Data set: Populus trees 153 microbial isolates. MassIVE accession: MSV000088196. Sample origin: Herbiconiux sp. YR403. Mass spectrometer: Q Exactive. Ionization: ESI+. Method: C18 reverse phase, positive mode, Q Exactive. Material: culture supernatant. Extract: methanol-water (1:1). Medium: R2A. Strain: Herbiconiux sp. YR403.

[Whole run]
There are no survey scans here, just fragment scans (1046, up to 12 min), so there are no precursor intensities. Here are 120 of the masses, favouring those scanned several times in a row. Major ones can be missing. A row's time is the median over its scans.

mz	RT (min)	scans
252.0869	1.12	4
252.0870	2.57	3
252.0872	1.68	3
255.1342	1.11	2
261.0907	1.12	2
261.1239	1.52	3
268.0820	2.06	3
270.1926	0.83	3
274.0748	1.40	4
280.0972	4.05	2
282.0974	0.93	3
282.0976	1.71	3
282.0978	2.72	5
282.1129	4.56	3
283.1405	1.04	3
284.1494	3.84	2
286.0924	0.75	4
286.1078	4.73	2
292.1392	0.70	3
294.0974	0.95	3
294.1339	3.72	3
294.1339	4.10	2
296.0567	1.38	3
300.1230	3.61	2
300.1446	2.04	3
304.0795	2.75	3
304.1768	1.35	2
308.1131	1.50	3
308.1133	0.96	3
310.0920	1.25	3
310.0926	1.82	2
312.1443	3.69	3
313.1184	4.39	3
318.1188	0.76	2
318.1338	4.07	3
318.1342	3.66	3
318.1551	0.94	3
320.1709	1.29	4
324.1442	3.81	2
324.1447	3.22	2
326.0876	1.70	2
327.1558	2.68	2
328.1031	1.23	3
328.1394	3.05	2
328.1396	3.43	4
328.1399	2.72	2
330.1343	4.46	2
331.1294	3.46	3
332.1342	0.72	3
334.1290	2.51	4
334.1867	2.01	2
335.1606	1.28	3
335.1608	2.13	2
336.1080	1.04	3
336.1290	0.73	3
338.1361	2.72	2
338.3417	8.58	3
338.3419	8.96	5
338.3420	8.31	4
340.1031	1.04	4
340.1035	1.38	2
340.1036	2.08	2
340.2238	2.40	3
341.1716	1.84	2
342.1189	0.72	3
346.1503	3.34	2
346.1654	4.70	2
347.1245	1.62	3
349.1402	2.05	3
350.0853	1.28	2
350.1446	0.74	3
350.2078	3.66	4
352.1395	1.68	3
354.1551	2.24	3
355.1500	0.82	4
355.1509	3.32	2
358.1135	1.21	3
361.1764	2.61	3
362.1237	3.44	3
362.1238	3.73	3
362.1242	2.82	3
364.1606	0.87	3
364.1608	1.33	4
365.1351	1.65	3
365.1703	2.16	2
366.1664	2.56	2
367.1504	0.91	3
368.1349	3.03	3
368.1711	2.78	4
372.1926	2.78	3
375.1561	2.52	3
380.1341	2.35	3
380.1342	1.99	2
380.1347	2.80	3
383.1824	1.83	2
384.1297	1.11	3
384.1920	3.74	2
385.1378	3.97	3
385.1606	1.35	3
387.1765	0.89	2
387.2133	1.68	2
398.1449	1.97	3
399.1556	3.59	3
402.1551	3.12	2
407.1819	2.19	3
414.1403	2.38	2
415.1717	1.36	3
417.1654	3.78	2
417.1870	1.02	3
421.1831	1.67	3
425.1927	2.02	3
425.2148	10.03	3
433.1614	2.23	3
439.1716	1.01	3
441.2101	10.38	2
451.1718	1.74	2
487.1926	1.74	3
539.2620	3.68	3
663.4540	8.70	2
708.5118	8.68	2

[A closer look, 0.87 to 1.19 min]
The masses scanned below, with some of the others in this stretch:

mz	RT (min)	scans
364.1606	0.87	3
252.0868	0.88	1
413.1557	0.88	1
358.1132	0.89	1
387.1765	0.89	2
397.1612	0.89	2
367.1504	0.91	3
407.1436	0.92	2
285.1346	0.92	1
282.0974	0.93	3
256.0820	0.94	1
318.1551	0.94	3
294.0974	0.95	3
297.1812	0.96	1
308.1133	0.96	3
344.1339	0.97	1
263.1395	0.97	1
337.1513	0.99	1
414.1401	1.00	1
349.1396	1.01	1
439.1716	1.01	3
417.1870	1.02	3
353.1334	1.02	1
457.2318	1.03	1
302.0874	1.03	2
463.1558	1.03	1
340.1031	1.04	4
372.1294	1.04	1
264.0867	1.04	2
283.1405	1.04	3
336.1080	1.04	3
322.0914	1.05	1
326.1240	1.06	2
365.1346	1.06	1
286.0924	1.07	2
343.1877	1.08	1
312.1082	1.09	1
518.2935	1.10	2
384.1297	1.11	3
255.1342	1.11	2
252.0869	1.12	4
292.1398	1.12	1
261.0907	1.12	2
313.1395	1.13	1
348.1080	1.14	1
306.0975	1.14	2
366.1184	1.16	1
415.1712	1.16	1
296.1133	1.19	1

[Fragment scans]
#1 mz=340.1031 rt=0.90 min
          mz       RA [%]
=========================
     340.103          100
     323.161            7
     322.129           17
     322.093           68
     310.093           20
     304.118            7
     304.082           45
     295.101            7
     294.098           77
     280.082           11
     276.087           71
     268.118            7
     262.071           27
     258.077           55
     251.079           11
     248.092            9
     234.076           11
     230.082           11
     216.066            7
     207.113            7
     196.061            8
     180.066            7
The ion is C15H18NO8+. Estimated probability 1.00.
Peak assignments: 340.103 precursor; 322.093 C15H16NO7+ loss of H2O; 310.093 C14H16NO7+ loss of CH2O; 304.082 C15H14NO6+ loss of 2 H2O; 294.098 C14H16NO6+ loss of CH2O2; 280.082 C13H14NO6+ loss of C2H4O2; 276.087 C14H14NO5+ loss of CH2O2 + H2O; 268.118 C13H18NO5+ loss of C2O3; 262.071 C13H12NO5+ loss of C2H6O3; 258.077 C14H12NO4+; 251.079 C12H13NO5+•; 248.092 C13H14NO4+ loss of C2H4O4; 234.076 C12H12NO4+ loss of C3H6O4; 230.082 C13H12NO3+ loss of C2H6O5; 216.066 C12H10NO3+ loss of C3H8O5; 196.061 C9H10NO4+ loss of C6H8O4; 180.066 C9H10NO3+ loss of C6H8O5

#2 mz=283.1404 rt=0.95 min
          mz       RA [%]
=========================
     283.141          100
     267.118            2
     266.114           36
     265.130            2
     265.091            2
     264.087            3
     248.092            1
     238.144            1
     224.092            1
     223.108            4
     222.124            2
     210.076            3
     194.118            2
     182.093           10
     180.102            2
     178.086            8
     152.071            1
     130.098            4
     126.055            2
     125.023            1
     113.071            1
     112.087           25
Ion C12H19N4O4+, likely [M+H]+ of C12H18N4O4; structure open. Estimated probability 0.92.
Peak assignments: 283.141 precursor; 266.114 C12H16N3O4+ loss of NH3; 265.130 C12H17N4O3+ loss of H2O; 224.092 C11H14NO4+ loss of CH5N3; 223.108 C11H15N2O3+ loss of CH4N2O; 222.124 C11H16N3O2+ loss of CH3NO2; 210.076 C10H12NO4+ loss of C2H7N3; 194.118 C11H16NO2+ loss of CH3N3O2; 182.093 C8H12N3O2+ loss of C4H7NO2; 180.102 C10H14NO2+ loss of C2H5N3O2; 178.086 C10H12NO2+ loss of C2H7N3O2; 130.098 C5H12N3O+ loss of C7H7NO3; 112.087 C5H10N3+ loss of C7H9NO4

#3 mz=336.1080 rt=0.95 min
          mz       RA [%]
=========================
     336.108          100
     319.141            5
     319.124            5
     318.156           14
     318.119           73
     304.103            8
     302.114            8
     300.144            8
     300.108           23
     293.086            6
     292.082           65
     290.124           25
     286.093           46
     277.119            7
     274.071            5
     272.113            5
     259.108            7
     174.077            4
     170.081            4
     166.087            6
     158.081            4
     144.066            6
Best ion formula, uncertain: C16H18NO7+. This ion alone may not settle the call.

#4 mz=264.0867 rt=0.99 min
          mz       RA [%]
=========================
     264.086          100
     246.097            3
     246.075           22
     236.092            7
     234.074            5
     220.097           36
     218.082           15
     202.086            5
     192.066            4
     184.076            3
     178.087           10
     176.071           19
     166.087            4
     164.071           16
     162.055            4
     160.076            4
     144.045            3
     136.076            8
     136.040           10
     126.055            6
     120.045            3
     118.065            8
[M+H]+ of C13H13NO5; a weak lead is CCC1(O)C(=O)OCc2c1cc1n(c2=O)CCC1=O or something close to it. Estimated probability 0.51.
Candidates for C13H13NO5 [M+H]+, with the chance of each: CCC1(O)C(=O)OCc2c1cc1n(c2=O)CCC1=O 16%; CC1(O)CC(=O)OCc2c1cc1n(c2=O)CCC1=O 4%; not listed 80%
Peak assignments: 264.086 precursor; 236.092 C12H14NO4+ loss of CO; 220.097 C12H14NO3+ loss of CO2; 218.082 C12H12NO3+ loss of CH2O2; 202.086 C12H12NO2+ loss of CH2O3; 192.066 C10H10NO3+ loss of C3H4O2; 184.076 C12H10NO+ loss of CH4O4; 178.087 C10H12NO2+ loss of C3H2O3; 176.071 C10H10NO2+ loss of C3H4O3; 166.087 C9H12NO2+ loss of C4H2O3; 164.071 C9H10NO2+ loss of C4H4O3; 162.055 C9H8NO2+ loss of C4H6O3; 160.076 C10H10NO+ loss of C3H4O4; 144.045 C9H6NO+ loss of C4H8O4; 136.076 C8H10NO+ loss of C5H4O4; 136.040 C7H6NO2+ loss of C6H8O3; 120.045 C7H6NO+ loss of C6H8O4; 118.065 C8H8N+ loss of C5H6O5

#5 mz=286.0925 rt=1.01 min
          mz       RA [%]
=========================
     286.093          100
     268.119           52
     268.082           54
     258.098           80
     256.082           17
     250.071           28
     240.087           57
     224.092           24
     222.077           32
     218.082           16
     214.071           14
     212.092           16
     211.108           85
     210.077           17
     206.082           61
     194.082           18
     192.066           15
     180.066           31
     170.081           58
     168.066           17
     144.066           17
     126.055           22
The ion is C12H16NO7+. Estimated probability 1.00.
Peak assignments: 286.093 precursor; 268.082 C12H14NO6+ loss of H2O; 258.098 C11H16NO6+ loss of CO; 256.082 C11H14NO6+ loss of CH2O; 250.071 C12H12NO5+ loss of 2 H2O; 240.087 C11H14NO5+ loss of CH2O2; 224.092 C11H14NO4+ loss of CH2O3; 222.077 C11H12NO4+ loss of CH2O2 + H2O; 214.071 C9H12NO5+ loss of C3H4O2; 212.092 C10H14NO4+ loss of C2H2O3; 210.077 C10H12NO4+ loss of C2H4O3; 206.082 C11H12NO3+ loss of CH4O4; 194.082 C10H12NO3+ loss of C2H4O4; 192.066 C10H10NO3+ loss of C2H6O4; 180.066 C9H10NO3+ loss of C3H6O4; 170.081 C8H12NO3+ loss of C4H4O4; 168.066 C8H10NO3+ loss of C4H6O4; 144.066 C6H10NO3+ loss of C6H6O4

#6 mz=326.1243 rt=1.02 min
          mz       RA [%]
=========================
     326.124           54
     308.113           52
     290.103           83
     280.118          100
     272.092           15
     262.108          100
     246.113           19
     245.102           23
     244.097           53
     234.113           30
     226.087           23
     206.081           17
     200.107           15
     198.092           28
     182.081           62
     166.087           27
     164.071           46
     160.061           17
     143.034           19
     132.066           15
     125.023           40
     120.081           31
The ion is C15H20NO7+. Estimated probability 1.00.
Peak assignments: 326.124 precursor; 308.113 C15H18NO6+ loss of H2O; 290.103 C15H16NO5+ loss of 2 H2O; 280.118 C14H18NO5+ loss of CH2O2; 272.092 C15H14NO4+ loss of 3 H2O; 262.108 C14H16NO4+ loss of CH2O2 + H2O; 246.113 C14H16NO3+ loss of CH4O4; 244.097 C14H14NO3+; 234.113 C13H16NO3+ loss of C2H4O4; 226.087 C14H12NO2+; 206.081 C11H12NO3+ loss of C4H8O4; 200.107 C13H14NO+ loss of C2H6O6; 198.092 C13H12NO+; 182.081 C9H12NO3+ loss of C6H8O4; 166.087 C9H12NO2+ loss of C6H8O5; 164.071 C9H10NO2+ loss of C6H10O5; 160.061 C6H10NO4+ loss of C9H10O3; 143.034 C6H7O4+ loss of C9H13NO3; 132.066 C5H10NO3+ loss of C10H10O4; 125.023 C6H5O3+; 120.081 C8H10N+

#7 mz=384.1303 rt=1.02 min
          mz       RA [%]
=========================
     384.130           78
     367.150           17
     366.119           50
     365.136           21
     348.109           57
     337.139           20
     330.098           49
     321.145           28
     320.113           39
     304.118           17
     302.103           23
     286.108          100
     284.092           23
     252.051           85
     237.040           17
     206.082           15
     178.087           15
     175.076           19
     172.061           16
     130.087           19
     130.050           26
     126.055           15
Ion C17H22NO9+, likely [M+H]+ of C17H21NO9; structure open. Estimated probability 0.83.
Peak assignments: 384.130 precursor; 366.119 C17H20NO8+ loss of H2O; 348.109 C17H18NO7+ loss of 2 H2O; 330.098 C17H16NO6+ loss of 3 H2O; 320.113 C16H18NO6+ loss of CH2O2 + H2O; 304.118 C16H18NO5+ loss of CH4O4; 302.103 C16H16NO5+; 286.108 C16H16NO4+; 284.092 C16H14NO4+; 252.051 C11H10NO6+ loss of C6H12O3; 237.040 C11H9O6+ loss of C6H13NO3; 206.082 C11H12NO3+ loss of C6H10O6; 178.087 C10H12NO2+; 175.076 C11H11O2+; 172.061 C7H10NO4+; 130.087 C6H12NO2+; 130.050 C5H8NO3+

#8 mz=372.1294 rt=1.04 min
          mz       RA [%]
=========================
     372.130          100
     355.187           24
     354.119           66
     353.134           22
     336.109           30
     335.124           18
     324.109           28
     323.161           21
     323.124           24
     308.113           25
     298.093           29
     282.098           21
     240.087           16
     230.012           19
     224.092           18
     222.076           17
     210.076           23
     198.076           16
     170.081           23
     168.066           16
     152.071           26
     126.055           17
The ion is C16H22NO9+. Estimated probability 0.90.
Peak assignments: 372.130 precursor; 354.119 C16H20NO8+ loss of H2O; 336.109 C16H18NO7+ loss of 2 H2O; 324.109 C15H18NO7+ loss of CH4O2; 308.113 C15H18NO6+ loss of CH2O2 + H2O; 298.093 C13H16NO7+ loss of C3H6O2; 282.098 C13H16NO6+ loss of C3H6O3; 240.087 C11H14NO5+ loss of C5H8O4; 224.092 C11H14NO4+ loss of C5H8O5; 222.076 C11H12NO4+ loss of C5H10O5; 210.076 C10H12NO4+ loss of C6H10O5; 198.076 C9H12NO4+ loss of C7H10O5; 170.081 C8H12NO3+; 168.066 C8H10NO3+; 152.071 C8H10NO2+

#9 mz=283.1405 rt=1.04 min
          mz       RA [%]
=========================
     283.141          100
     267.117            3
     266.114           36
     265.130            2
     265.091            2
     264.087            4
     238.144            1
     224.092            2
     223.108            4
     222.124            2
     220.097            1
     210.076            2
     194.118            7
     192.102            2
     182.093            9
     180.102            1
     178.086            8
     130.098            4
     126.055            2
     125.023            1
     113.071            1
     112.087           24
Ion C12H19N4O4+, likely [M+H]+ of C12H18N4O4; structure open. Estimated probability 0.92.
Peak assignments: 283.141 precursor; 266.114 C12H16N3O4+ loss of NH3; 265.130 C12H17N4O3+ loss of H2O; 224.092 C11H14NO4+ loss of CH5N3; 223.108 C11H15N2O3+ loss of CH4N2O; 222.124 C11H16N3O2+ loss of CH3NO2; 210.076 C10H12NO4+ loss of C2H7N3; 194.118 C11H16NO2+ loss of CH3N3O2; 192.102 C11H14NO2+ loss of CH5N3O2; 182.093 C8H12N3O2+ loss of C4H7NO2; 178.086 C10H12NO2+ loss of C2H7N3O2; 130.098 C5H12N3O+ loss of C7H7NO3; 125.023 C6H5O3+ loss of C6H14N4O; 112.087 C5H10N3+ loss of C7H9NO4

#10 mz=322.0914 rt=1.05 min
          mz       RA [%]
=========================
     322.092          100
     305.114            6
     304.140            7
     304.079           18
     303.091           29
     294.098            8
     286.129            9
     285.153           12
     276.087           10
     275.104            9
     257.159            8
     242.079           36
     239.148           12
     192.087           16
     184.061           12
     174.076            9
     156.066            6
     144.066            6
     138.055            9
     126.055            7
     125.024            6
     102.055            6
Best ion formula, uncertain: C15H16NO7+. This ion alone may not settle the call.

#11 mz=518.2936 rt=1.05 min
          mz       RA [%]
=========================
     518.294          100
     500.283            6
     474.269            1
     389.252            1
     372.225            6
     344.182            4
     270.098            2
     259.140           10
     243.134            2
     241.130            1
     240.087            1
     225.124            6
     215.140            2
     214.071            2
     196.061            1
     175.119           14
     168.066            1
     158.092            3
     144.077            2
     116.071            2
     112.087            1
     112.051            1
Ion C21H40N7O8+, likely [M+H]+ of C21H39N7O8; structure open. Estimated probability 0.95.
Peak assignments: 518.294 precursor; 500.283 C21H38N7O7+ loss of H2O; 389.252 C16H33N6O5+ loss of C5H7NO3; 372.225 C16H30N5O5+ loss of C5H10N2O3; 344.182 C15H26N3O6+ loss of C6H14N4O2; 259.140 C10H19N4O4+; 243.134 C11H19N2O4+; 241.130 C10H17N4O3+; 225.124 C11H17N2O3+; 215.140 C10H19N2O3+; 214.071 C9H12NO5+; 196.061 C9H10NO4+; 175.119 C6H15N4O2+; 168.066 C8H10NO3+; 158.092 C6H12N3O2+; 144.077 C5H10N3O2+; 116.071 C5H10NO2+; 112.087 C5H10N3+; 112.051 C4H6N3O+

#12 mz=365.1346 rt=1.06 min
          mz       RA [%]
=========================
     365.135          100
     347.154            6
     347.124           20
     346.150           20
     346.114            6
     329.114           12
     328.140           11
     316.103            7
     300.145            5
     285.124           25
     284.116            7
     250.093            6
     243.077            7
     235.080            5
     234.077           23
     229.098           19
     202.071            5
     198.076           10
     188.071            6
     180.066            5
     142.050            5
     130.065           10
Ion C17H21N2O7+, likely [M+H]+ of C17H20N2O7; structure open. Estimated probability 0.94.
Peak assignments: 365.135 precursor; 347.124 C17H19N2O6+ loss of H2O; 329.114 C17H17N2O5+ loss of 2 H2O; 285.124 C16H17N2O3+ loss of CH4O4; 284.116 C16H16N2O3+•; 250.093 C9H16NO7+ loss of C8H5N; 243.077 C13H11N2O3+ loss of C4H10O4; 234.077 C12H12NO4+ loss of C5H9NO3; 229.098 C13H13N2O2+ loss of C4H8O5; 202.071 C8H12NO5+ loss of C9H9NO2; 198.076 C9H12NO4+ loss of C8H9NO3; 188.071 C11H10NO2+ loss of C6H11NO5; 180.066 C9H10NO3+ loss of C8H11NO4; 142.050 C6H8NO3+; 130.065 C9H8N+

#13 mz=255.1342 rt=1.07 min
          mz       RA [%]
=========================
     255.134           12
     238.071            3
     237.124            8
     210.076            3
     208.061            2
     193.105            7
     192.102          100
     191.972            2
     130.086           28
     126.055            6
The ion is C12H19N2O4+. Estimated probability 1.00. Class: Carboxylic acids and derivatives.
Peak assignments: 255.134 precursor; 237.124 C12H17N2O3+ loss of H2O; 192.102 C11H14NO2+ loss of CH5NO2; 130.086 C6H12NO2+ loss of C6H7NO2

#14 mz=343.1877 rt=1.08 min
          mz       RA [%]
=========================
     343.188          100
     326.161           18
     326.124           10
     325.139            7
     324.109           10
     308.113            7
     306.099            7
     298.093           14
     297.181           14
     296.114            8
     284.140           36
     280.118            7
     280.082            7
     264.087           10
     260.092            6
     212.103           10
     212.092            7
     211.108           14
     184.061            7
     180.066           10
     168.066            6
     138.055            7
The ion is C17H23N6O2+. A better scan would help confirm this.

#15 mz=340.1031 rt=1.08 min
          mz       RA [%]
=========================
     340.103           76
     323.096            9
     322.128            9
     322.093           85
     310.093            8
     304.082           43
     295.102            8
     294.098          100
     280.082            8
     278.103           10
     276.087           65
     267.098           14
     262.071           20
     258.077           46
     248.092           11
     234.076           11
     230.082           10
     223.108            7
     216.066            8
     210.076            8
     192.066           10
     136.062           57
Ion C15H18NO8+, likely [M+H]+ of C15H17NO8; structure open. Estimated probability 0.96.
Peak assignments: 340.103 precursor; 322.093 C15H16NO7+ loss of H2O; 310.093 C14H16NO7+ loss of CH2O; 304.082 C15H14NO6+ loss of 2 H2O; 294.098 C14H16NO6+ loss of CH2O2; 280.082 C13H14NO6+ loss of C2H4O2; 278.103 C14H16NO5+ loss of CH2O3; 276.087 C14H14NO5+ loss of CH2O2 + H2O; 262.071 C13H12NO5+ loss of C2H6O3; 258.077 C14H12NO4+; 248.092 C13H14NO4+ loss of C2H4O4; 234.076 C12H12NO4+ loss of C3H6O4; 230.082 C13H12NO3+ loss of C2H6O5; 216.066 C12H10NO3+ loss of C3H8O5; 210.076 C10H12NO4+ loss of C5H6O4; 192.066 C10H10NO3+ loss of C5H8O5

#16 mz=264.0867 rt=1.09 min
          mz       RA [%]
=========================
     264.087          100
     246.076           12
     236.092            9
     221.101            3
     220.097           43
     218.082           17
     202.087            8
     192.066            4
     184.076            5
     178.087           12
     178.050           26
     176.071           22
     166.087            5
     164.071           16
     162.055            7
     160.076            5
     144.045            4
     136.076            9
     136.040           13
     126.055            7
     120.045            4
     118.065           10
The ion is C13H14NO5+. Estimated probability 1.00.
Peak assignments: 264.087 precursor; 246.076 C13H12NO4+ loss of H2O; 236.092 C12H14NO4+ loss of CO; 220.097 C12H14NO3+ loss of CO2; 218.082 C12H12NO3+ loss of CH2O2; 202.087 C12H12NO2+ loss of CH2O3; 192.066 C10H10NO3+ loss of C3H4O2; 184.076 C12H10NO+ loss of CH4O4; 178.087 C10H12NO2+ loss of C3H2O3; 178.050 C9H8NO3+ loss of C4H6O2; 176.071 C10H10NO2+ loss of C3H4O3; 166.087 C9H12NO2+ loss of C4H2O3; 164.071 C9H10NO2+ loss of C4H4O3; 162.055 C9H8NO2+ loss of C4H6O3; 160.076 C10H10NO+ loss of C3H4O4; 144.045 C9H6NO+ loss of C4H8O4; 136.076 C8H10NO+ loss of C5H4O4; 136.040 C7H6NO2+ loss of C6H8O3; 120.045 C7H6NO+ loss of C6H8O4; 118.065 C8H8N+ loss of C5H6O5

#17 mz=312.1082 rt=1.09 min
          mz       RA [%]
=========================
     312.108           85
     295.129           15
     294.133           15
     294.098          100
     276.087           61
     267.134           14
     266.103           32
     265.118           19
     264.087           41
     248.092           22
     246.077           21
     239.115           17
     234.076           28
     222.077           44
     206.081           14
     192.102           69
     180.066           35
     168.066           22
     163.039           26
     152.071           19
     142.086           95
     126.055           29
The ion is C14H18NO7+. Estimated probability 1.00.
Peak assignments: 312.108 precursor; 294.098 C14H16NO6+ loss of H2O; 276.087 C14H14NO5+ loss of 2 H2O; 266.103 C13H16NO5+ loss of CH2O2; 264.087 C13H14NO5+ loss of CH4O2; 248.092 C13H14NO4+ loss of CH2O2 + H2O; 246.077 C13H12NO4+; 239.115 C12H17NO4+•; 234.076 C12H12NO4+ loss of C2H6O3; 222.077 C11H12NO4+ loss of C3H6O3; 206.081 C11H12NO3+ loss of C3H6O4; 192.102 C11H14NO2+ loss of C3H4O5; 180.066 C9H10NO3+ loss of C5H8O4; 168.066 C8H10NO3+ loss of C6H8O4; 163.039 C9H7O3+ loss of C5H11NO4; 152.071 C8H10NO2+ loss of C6H8O5; 142.086 C7H12NO2+ loss of C7H6O5

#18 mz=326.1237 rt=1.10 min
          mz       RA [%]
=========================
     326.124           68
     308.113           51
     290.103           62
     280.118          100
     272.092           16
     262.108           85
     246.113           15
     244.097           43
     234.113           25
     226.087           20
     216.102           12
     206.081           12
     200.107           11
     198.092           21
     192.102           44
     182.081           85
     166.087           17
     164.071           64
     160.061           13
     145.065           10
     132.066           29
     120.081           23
The ion is C15H20NO7+. Estimated probability 1.00. Class: Carboxylic acids and derivatives.
Peak assignments: 326.124 precursor; 308.113 C15H18NO6+ loss of H2O; 290.103 C15H16NO5+ loss of 2 H2O; 280.118 C14H18NO5+ loss of CH2O2; 272.092 C15H14NO4+ loss of 3 H2O; 262.108 C14H16NO4+ loss of CH2O2 + H2O; 246.113 C14H16NO3+ loss of CH4O4; 244.097 C14H14NO3+; 234.113 C13H16NO3+ loss of C2H4O4; 226.087 C14H12NO2+; 216.102 C13H14NO2+ loss of C2H6O5; 206.081 C11H12NO3+ loss of C4H8O4; 200.107 C13H14NO+ loss of C2H6O6; 198.092 C13H12NO+; 192.102 C11H14NO2+ loss of C4H6O5; 182.081 C9H12NO3+ loss of C6H8O4; 166.087 C9H12NO2+ loss of C6H8O5; 164.071 C9H10NO2+ loss of C6H10O5; 160.061 C6H10NO4+ loss of C9H10O3; 145.065 C10H9O+ loss of C5H11NO6; 132.066 C5H10NO3+ loss of C10H10O4; 120.081 C8H10N+

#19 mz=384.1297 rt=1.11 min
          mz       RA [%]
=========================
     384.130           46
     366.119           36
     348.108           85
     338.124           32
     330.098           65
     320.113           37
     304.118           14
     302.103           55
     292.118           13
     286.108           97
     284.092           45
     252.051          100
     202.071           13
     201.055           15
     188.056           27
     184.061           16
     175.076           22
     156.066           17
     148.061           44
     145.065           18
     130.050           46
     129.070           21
Ion C17H22NO9+, likely [M+H]+ of C17H21NO9; structure open. Estimated probability 0.88.
Peak assignments: 384.130 precursor; 366.119 C17H20NO8+ loss of H2O; 348.108 C17H18NO7+ loss of 2 H2O; 338.124 C16H20NO7+ loss of CH2O2; 330.098 C17H16NO6+ loss of 3 H2O; 320.113 C16H18NO6+ loss of CH2O2 + H2O; 304.118 C16H18NO5+ loss of CH4O4; 302.103 C16H16NO5+; 292.118 C15H18NO5+ loss of C2H4O4; 286.108 C16H16NO4+; 284.092 C16H14NO4+; 252.051 C11H10NO6+ loss of C6H12O3; 202.071 C8H12NO5+ loss of C9H10O4; 201.055 C12H9O3+ loss of C5H13NO6; 188.056 C7H10NO5+ loss of C10H12O4; 184.061 C8H10NO4+; 175.076 C11H11O2+; 156.066 C7H10NO3+; 148.061 C5H10NO4+; 145.065 C10H9O+; 130.050 C5H8NO3+; 129.070 C10H9+

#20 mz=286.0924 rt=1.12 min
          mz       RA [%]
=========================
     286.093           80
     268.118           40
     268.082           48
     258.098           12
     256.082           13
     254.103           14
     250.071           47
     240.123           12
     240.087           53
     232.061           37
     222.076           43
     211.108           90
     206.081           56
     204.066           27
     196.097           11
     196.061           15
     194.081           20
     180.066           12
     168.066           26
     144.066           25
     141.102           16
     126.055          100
The ion is C12H16NO7+. Estimated probability 1.00.
Peak assignments: 286.093 precursor; 268.082 C12H14NO6+ loss of H2O; 258.098 C11H16NO6+ loss of CO; 256.082 C11H14NO6+ loss of CH2O; 250.071 C12H12NO5+ loss of 2 H2O; 240.087 C11H14NO5+ loss of CH2O2; 232.061 C12H10NO4+ loss of 3 H2O; 222.076 C11H12NO4+ loss of CH2O2 + H2O; 206.081 C11H12NO3+ loss of CH4O4; 204.066 C11H10NO3+; 196.097 C10H14NO3+ loss of C2H2O4; 196.061 C9H10NO4+ loss of C3H6O3; 194.081 C10H12NO3+ loss of C2H4O4; 180.066 C9H10NO3+ loss of C3H6O4; 168.066 C8H10NO3+ loss of C4H6O4; 144.066 C6H10NO3+ loss of C6H6O4

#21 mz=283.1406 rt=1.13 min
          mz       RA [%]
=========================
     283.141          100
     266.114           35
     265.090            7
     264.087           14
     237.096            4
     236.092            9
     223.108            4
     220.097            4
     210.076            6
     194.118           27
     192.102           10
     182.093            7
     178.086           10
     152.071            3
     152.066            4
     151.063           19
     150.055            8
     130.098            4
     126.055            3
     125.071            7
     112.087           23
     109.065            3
Ion C12H19N4O4+, likely [M+H]+ of C12H18N4O4; structure open. A better scan would help confirm this. Estimated probability 0.83.
Peak assignments: 283.141 precursor; 266.114 C12H16N3O4+ loss of NH3; 223.108 C11H15N2O3+ loss of CH4N2O; 210.076 C10H12NO4+ loss of C2H7N3; 194.118 C11H16NO2+ loss of CH3N3O2; 192.102 C11H14NO2+ loss of CH5N3O2; 182.093 C8H12N3O2+ loss of C4H7NO2; 178.086 C10H12NO2+ loss of C2H7N3O2; 152.071 C8H10NO2+ loss of C4H9N3O2; 151.063 C8H9NO2+•; 150.055 C8H8NO2+ loss of C4H11N3O2; 130.098 C5H12N3O+ loss of C7H7NO3; 125.071 C6H9N2O+ loss of C6H10N2O3; 112.087 C5H10N3+ loss of C7H9NO4; 109.065 C7H9O+ loss of C5H10N4O3

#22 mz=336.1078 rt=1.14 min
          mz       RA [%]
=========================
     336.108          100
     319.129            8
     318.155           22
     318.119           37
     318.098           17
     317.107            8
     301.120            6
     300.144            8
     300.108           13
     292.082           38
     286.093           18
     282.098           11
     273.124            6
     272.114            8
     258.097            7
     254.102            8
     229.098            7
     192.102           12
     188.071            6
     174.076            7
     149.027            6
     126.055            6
Neutral losses: H2O to 318.098. Low-mass fragments fit 174.076 C7H12NO4+.

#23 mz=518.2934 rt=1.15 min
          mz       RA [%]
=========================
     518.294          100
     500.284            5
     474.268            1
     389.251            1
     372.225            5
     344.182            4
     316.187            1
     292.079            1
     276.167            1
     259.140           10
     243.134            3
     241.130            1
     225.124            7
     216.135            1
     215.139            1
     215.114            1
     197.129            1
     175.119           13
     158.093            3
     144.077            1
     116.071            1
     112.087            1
Ion C21H40N7O8+, likely [M+H]+ of C21H39N7O8; structure open. Estimated probability 0.99.
Peak assignments: 518.294 precursor; 500.284 C21H38N7O7+ loss of H2O; 474.268 C19H36N7O7+ loss of C2H4O; 389.251 C16H33N6O5+ loss of C5H7NO3; 372.225 C16H30N5O5+ loss of C5H10N2O3; 344.182 C15H26N3O6+ loss of C6H14N4O2; 316.187 C14H26N3O5+; 276.167 C10H22N5O4+; 259.140 C10H19N4O4+; 243.134 C11H19N2O4+; 241.130 C10H17N4O3+; 225.124 C11H17N2O3+; 216.135 C9H18N3O3+; 215.139 C10H19N2O3+; 215.114 C8H15N4O3+; 197.129 C10H17N2O2+; 175.119 C6H15N4O2+; 158.093 C6H12N3O2+; 144.077 C5H10N3O2+; 116.071 C5H10NO2+; 112.087 C5H10N3+

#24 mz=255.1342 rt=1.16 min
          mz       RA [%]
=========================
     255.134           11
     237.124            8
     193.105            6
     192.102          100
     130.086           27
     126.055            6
The ion is C12H19N2O4+. Estimated probability 1.00.
Peak assignments: 255.134 precursor; 237.124 C12H17N2O3+ loss of H2O; 192.102 C11H14NO2+ loss of CH5NO2; 130.086 C6H12NO2+ loss of C6H7NO2

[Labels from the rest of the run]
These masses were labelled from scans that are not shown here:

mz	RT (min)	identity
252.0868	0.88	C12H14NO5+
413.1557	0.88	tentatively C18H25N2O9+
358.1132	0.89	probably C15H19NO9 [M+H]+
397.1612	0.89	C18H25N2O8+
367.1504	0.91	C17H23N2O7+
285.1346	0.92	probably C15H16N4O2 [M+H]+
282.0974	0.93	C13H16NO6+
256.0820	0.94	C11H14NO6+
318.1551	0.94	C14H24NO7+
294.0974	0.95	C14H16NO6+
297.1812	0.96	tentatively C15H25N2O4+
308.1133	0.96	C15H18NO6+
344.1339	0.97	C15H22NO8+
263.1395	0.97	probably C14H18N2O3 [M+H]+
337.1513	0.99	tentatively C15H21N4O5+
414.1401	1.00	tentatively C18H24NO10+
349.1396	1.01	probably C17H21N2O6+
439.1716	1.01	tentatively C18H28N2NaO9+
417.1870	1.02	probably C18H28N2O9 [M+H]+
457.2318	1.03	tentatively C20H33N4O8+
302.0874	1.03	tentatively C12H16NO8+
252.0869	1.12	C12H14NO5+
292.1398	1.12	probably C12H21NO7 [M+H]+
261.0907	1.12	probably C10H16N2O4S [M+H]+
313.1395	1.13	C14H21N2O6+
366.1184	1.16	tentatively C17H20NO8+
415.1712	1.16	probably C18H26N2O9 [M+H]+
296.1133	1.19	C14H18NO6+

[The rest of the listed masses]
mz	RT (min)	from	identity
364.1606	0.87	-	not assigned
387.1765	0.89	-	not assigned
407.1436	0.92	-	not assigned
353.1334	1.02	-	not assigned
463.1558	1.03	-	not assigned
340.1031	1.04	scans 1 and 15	probably C15H17NO8 [M+H]+
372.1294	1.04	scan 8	C16H22NO9+
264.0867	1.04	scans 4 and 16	tentatively CCC1(O)C(=O)OCc2c1cc1n(c2=O)CCC1=O or an isomer, C13H13NO5 [M+H]+
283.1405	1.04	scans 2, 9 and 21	probably C12H18N4O4 [M+H]+
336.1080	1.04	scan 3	tentatively C16H18NO7+
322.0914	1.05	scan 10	tentatively C15H16NO7+
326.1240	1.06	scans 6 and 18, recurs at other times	C15H20NO7+ (perhaps background, or a peak's tail)
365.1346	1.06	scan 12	probably C17H20N2O7 [M+H]+
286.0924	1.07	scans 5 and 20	C12H16NO7+
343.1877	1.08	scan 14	probably C17H23N6O2+
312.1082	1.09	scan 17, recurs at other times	C14H18NO7+ (perhaps background, or a peak's tail)
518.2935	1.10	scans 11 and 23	probably C21H39N7O8 [M+H]+
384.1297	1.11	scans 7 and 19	probably C17H21NO9 [M+H]+
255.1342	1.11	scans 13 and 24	C12H19N2O4+
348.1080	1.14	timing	probably [M+H-NH3]+ of the molecule that gives 365.1346 (C17H20N2O7)
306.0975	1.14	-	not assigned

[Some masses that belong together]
- At 1.06 min, 2 masses probably come from one molecule, C17H20N2O7: 365.1346 [M+H]+ and 348.1080 [M+H-NH3]+.